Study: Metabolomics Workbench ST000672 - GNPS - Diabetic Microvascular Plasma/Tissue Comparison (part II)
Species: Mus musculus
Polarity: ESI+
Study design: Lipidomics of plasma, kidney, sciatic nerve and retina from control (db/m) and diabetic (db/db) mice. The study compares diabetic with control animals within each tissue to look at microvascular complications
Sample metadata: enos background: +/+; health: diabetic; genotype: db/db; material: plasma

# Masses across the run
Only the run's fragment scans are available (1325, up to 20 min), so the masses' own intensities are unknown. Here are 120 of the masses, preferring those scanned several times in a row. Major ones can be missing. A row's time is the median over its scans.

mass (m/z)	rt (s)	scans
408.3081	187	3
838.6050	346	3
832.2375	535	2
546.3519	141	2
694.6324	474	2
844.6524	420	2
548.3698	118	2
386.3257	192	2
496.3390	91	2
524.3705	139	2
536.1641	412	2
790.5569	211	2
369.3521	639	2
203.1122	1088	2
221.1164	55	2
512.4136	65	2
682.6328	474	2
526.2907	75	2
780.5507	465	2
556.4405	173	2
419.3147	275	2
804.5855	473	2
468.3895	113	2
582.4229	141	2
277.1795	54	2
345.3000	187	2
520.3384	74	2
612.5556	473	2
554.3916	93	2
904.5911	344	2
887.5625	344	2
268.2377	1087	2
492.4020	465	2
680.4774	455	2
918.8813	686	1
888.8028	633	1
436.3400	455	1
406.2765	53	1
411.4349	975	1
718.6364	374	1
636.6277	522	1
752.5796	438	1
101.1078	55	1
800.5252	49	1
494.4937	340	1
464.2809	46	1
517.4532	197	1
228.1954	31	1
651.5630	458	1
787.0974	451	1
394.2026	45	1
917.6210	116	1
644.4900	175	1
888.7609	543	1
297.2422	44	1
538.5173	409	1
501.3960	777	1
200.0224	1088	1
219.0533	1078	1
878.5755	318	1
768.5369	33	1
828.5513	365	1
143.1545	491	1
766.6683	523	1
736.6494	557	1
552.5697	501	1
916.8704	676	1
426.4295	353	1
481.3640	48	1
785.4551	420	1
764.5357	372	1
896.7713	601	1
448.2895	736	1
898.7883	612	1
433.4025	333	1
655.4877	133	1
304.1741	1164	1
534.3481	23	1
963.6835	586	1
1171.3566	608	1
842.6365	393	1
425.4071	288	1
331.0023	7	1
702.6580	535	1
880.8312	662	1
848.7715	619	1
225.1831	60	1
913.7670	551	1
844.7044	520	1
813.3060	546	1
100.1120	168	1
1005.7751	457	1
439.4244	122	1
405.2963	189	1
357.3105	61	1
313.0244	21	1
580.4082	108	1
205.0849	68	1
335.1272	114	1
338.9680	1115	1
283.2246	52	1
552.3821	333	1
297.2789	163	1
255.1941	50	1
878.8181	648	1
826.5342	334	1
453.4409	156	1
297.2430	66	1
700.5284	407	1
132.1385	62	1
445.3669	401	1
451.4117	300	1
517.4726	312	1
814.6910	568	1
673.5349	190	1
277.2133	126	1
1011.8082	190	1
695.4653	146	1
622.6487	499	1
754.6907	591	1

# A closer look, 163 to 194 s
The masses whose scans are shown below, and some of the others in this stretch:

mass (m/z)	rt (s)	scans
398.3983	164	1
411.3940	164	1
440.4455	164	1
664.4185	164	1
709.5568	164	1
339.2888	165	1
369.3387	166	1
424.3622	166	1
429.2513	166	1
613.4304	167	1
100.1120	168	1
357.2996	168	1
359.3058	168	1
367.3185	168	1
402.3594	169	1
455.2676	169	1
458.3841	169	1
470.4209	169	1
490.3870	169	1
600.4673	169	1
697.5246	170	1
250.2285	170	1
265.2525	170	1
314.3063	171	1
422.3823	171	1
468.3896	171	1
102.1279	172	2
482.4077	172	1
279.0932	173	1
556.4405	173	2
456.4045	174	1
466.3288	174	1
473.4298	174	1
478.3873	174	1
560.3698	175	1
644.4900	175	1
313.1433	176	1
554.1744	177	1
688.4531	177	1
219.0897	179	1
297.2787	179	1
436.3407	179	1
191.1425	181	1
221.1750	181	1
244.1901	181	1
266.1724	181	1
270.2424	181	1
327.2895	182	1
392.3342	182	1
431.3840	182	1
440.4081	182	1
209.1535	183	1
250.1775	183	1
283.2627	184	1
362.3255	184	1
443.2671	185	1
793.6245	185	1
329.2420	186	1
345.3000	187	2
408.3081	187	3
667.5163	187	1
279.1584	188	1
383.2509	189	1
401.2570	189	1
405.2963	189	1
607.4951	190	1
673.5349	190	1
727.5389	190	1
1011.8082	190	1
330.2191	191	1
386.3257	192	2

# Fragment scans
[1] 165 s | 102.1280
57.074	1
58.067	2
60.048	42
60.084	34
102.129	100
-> Best ion formula, uncertain: C6H16N+.

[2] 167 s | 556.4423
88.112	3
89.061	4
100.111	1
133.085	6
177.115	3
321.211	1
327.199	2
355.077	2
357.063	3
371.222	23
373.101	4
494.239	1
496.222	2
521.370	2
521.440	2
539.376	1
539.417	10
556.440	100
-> Ion formula C28H62NO9+; adduct and structure open. A better scan would help confirm this.

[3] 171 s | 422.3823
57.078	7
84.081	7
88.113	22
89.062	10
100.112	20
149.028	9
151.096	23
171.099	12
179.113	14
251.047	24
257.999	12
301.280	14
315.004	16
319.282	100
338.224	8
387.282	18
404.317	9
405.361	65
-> Ion formula C23H52NO5+; adduct and structure open. A better scan would help confirm this.

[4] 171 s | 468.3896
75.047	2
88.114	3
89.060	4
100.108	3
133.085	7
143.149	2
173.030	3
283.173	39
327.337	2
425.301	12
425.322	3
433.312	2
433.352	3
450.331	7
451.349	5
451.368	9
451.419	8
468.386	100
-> Ion C24H54NO7+, likely [M+NH4]+ of C24H50O7; structure open. Estimated probability 0.76.
Fragment ions:
- m/z 283.173 C12H27O7+
- m/z 433.352 C24H49O6+
- m/z 468.386 C24H54NO7+ precursor
Candidates for C24H50O7 [M+NH4]+, with the chance of each:
- Hexaethylene glycol monododecyl ether, CCCCCCCCCCCCOCCOCCOCCOCCOCCOCCO (44%)
- CC(C)CC(C)CC(CC(C)C)OCCOCCOCCOCCOCCOCCO (4%)
- CC(C)CC(C)CC(OCCOCCOCCOCCOCCOCCO)C(C)(C)C (3%)
- none of these (49%)

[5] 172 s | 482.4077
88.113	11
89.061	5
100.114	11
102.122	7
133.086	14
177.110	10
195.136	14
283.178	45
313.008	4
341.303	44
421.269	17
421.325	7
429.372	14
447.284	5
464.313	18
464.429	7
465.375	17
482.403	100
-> Best ion formula, uncertain: C25H56NO7+. This spectrum alone may not be enough to confirm it.

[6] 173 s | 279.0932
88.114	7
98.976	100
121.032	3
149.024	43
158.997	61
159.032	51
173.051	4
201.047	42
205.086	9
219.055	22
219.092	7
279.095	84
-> Ion formula C18H16OP+; adduct and structure open. Much of the strong signal is not assigned to this ion.

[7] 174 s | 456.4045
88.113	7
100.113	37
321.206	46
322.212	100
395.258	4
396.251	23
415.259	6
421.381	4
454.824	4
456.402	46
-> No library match. No formula scored well. Small ions: 100.113 C6H14N+, 88.113 C5H14N+.

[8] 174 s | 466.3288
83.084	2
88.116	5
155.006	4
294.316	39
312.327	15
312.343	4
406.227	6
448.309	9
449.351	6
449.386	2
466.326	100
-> Ion C23H49NO6P+, likely [M+H]+ of C23H48NO6P; structure open. Estimated probability 0.91. Likely class: Glycerophospholipids. A better scan would help confirm this.
Fragment ions:
- m/z 294.316 C20H40N+
- m/z 312.327 C20H42NO+
- m/z 466.326 C23H49NO6P+ precursor

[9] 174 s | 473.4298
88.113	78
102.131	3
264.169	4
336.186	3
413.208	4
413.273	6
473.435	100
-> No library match. Formula candidates: C27H57N2O4+, score 0.24. Small ions: 88.113 C5H14N+.

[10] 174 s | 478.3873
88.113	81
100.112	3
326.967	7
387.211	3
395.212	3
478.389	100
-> Best ion formula, uncertain: C29H52NO4+. Estimated probability 0.66. Likely class: Steroids and steroid derivatives.
Fragment ions:
- m/z 88.113 C5H14N+
- m/z 478.389 C29H52NO4+ precursor

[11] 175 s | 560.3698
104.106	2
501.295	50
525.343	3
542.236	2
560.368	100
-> Ion C27H56NNaO7P+, likely [M+Na]+ of C27H56NO7P; structure open. Estimated probability 0.90. Likely class: Glycerophospholipids. A better scan would help confirm this.
Fragment ions:
- m/z 501.295 C24H47NaO7P+
- m/z 560.368 C27H56NNaO7P+ precursor

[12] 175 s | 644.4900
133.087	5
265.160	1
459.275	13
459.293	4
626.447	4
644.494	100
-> Best ion formula, uncertain: C32H70NO11+. A better scan would help confirm this.

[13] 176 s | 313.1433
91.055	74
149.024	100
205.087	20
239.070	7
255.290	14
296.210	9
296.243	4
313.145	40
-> [M+H]+ of C19H20O4; probably Benzyl butyl phthalate, CCCCOC(=O)c1ccccc1C(=O)OCc1ccccc1 or a near isomer. Estimated probability 0.80.
Fragment ions:
- m/z 91.055 C7H7+
- m/z 149.024 C8H5O3+
- m/z 205.087 C12H13O3+
- m/z 239.070 C15H11O3+
- m/z 313.145 C19H21O4+ precursor
Candidates for C19H20O4 [M+H]+, with the chance of each:
- Benzyl butyl phthalate, CCCCOC(=O)c1ccccc1C(=O)OCc1ccccc1 (44%)
- none of these (56%)

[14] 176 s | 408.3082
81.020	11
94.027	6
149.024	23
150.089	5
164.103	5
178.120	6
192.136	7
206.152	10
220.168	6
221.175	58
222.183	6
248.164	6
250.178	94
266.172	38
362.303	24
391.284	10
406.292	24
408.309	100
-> Ion formula C24H42NO4+; adduct and structure open. A better scan would help confirm this.

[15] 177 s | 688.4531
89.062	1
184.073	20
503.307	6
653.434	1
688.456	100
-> A weak lead: PS O-30:3, C36H66NO9P, [M+H]+. Estimated probability 0.68.
Fragment ions:
- m/z 184.073 C5H15NO4P+
- m/z 688.456 C36H67NO9P+ precursor

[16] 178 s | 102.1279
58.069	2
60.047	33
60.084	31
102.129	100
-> Best ion formula, uncertain: C6H16N+.

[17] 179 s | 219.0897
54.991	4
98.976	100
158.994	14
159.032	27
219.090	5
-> Reads as metal adduct ion. Estimated probability 0.71.

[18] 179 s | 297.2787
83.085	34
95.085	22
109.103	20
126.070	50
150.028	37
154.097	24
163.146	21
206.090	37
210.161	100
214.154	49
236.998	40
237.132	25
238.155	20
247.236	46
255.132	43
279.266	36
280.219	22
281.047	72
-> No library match. No formula scored well. Small ions: 83.085 C6H11+.

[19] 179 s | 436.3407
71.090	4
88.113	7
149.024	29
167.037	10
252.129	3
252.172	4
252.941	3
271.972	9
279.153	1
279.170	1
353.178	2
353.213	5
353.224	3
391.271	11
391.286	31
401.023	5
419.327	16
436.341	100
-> Ion formula C26H46NO4+; adduct and structure open. Estimated probability 0.98. Likely class: Benzene and substituted derivatives. A better scan would help confirm this.
Fragment ions:
- m/z 149.024 C8H5O3+
- m/z 391.286 C24H39O4+
- m/z 436.341 C26H46NO4+ precursor

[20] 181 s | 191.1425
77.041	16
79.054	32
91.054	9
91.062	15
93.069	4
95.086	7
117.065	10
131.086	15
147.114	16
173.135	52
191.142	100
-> Best ion formula, uncertain: C13H19O+.

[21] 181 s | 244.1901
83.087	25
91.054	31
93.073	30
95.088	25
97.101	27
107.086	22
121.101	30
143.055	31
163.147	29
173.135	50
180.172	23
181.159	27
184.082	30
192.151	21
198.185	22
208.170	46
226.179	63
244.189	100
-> Ion formula C13H26NO3+; adduct and structure open.

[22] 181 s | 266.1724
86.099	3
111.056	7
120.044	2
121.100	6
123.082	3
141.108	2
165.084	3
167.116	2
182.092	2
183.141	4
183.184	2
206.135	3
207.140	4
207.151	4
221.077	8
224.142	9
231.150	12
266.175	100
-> Ion formula C13H25NNaO3+; adduct and structure open. This ion alone may not settle the call.

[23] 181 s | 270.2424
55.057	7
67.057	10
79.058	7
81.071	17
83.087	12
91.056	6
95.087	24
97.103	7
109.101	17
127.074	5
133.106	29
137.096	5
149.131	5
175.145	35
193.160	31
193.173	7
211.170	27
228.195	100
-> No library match. No formula scored well. Precursor loses C3H6 to 228.195, C3H9N to 211.170. Small ions: 95.087 C7H11+, 81.071 C6H9+.

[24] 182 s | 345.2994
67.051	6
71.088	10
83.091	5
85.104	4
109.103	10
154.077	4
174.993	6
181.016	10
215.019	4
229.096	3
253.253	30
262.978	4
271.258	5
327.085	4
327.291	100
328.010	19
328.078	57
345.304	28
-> A weak lead: MG 17:0, C20H40O4, [M+H]+. A better scan would help confirm this. Estimated probability 0.50.
Fragment ions:
- m/z 253.253 C17H33O+
- m/z 327.291 C20H39O3+
- m/z 345.304 C20H41O4+ precursor

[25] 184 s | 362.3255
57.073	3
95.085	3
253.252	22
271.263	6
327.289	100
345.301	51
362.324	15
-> Elutes with scan 24, and together they fit one molecule, C20H40O4, as [M+H]+ there and [M+NH4]+ here. Likely the lipid MG 17:0 (C20H40O4, [M+NH4]+). Estimated probability 0.83.
Fragment ions:
- m/z 253.252 C17H33O+
- m/z 271.263 C17H35O2+
- m/z 327.289 C20H39O3+
- m/z 345.301 C20H41O4+
- m/z 362.324 C20H44NO4+ precursor

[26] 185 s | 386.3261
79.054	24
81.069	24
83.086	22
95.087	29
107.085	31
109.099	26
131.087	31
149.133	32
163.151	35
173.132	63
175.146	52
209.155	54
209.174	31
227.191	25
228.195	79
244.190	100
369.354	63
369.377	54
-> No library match. Formula candidates: C22H44NO4+, score 0.56. Top candidate: [M+H]+ of C22H43NO4. Assuming C22H44NO4+: assigned ions: 244.190 C13H26NO3+, 228.195 C13H26NO2+, 209.155 C13H21O2+, 173.132 C13H17+, 149.133 C11H17+, 131.087 C10H11+, 107.085 C8H11+, 95.087 C7H11+, 83.086 C6H11+, 81.069 C6H9+, 79.054 C6H7+.

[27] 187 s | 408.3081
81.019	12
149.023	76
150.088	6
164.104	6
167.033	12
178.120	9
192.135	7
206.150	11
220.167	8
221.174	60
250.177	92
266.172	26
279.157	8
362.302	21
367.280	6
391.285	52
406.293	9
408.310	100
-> Ion C24H42NO4+, likely [M+NH4]+ of C24H38O4; structure open. Estimated probability 0.80. Likely class: Benzene and substituted derivatives. A better scan would help confirm this.
Fragment ions:
- m/z 149.023 C8H5O3+
- m/z 167.033 C8H7O4+
- m/z 221.174 C11H25O4+
- m/z 279.157 C16H23O4+
- m/z 391.285 C24H39O4+
- m/z 408.310 C24H42NO4+ precursor

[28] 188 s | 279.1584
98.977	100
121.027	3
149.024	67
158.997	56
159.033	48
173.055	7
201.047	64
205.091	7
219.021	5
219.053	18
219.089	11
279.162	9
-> Probably not a sample metabolite as such: calcium adduct ion, CaC10H27N2O4+. Estimated probability 0.73.

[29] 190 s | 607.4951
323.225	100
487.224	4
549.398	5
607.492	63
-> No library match. Formula candidates: C37H67O6+, score 0.12.

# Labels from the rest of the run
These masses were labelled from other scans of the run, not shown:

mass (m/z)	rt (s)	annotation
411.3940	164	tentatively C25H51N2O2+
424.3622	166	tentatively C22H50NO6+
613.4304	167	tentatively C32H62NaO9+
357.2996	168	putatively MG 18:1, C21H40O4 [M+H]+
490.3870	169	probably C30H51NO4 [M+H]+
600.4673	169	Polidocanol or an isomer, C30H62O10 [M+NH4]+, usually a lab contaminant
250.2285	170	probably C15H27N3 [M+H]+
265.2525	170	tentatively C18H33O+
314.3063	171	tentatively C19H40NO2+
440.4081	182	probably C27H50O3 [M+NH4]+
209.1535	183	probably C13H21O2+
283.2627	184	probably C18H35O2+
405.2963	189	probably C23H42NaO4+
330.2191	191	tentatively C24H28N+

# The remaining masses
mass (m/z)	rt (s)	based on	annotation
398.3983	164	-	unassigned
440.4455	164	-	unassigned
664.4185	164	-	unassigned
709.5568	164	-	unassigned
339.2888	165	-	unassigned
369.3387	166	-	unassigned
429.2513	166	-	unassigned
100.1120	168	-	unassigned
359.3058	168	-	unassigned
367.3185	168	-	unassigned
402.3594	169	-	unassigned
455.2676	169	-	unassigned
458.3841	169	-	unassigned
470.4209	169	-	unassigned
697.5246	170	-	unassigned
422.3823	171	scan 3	probably C23H52NO5+
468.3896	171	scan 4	probably C24H50O7 [M+NH4]+
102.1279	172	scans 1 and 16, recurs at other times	tentatively C6H16N+ (perhaps background, or a peak's tail)
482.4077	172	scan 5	tentatively C25H56NO7+
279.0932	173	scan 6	probably C18H16OP+ (the spectrum may be mixed)
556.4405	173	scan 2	probably C28H62NO9+
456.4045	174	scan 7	unassigned
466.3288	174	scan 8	probably C23H48NO6P [M+H]+
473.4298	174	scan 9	unassigned
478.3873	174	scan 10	tentatively C29H52NO4+
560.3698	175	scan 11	probably C27H56NO7P [M+Na]+
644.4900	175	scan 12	tentatively C32H70NO11+
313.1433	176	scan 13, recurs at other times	likely Benzyl butyl phthalate or an isomer, C19H20O4 [M+H]+, usually a lab contaminant (perhaps background, or a peak's tail)
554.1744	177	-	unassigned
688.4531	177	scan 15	tentatively PS O-30:3, C36H66NO9P [M+H]+
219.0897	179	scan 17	probably a metal adduct ion
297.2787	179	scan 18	unassigned
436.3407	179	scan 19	probably C26H46NO4+
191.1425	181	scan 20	tentatively C13H19O+
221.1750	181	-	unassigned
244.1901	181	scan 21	probably C13H26NO3+
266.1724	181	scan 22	probably C13H25NNaO3+
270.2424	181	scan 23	unassigned
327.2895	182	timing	probably [M+H-H2O]+ of the molecule that gives 362.3255 (likely MG 17:0)
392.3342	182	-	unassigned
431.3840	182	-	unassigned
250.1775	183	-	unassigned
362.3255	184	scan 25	likely MG 17:0, C20H40O4 [M+NH4]+
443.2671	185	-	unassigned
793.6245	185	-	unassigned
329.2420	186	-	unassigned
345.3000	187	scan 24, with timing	probably [M+H]+ of the molecule that gives 362.3255 (likely MG 17:0)
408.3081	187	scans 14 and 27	probably C24H38O4 [M+NH4]+
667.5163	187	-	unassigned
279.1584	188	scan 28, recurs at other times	probably a calcium adduct ion (perhaps background, or a peak's tail)
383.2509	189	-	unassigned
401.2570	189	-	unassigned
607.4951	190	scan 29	unassigned
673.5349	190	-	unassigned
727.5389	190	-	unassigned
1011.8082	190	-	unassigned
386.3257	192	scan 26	unassigned

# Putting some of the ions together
- At 184 s, 3 masses probably come from one molecule, likely MG 17:0 (C20H40O4): 362.3255 [M+NH4]+, 345.3000 [M+H]+ and 327.2895 [M+H-H2O]+.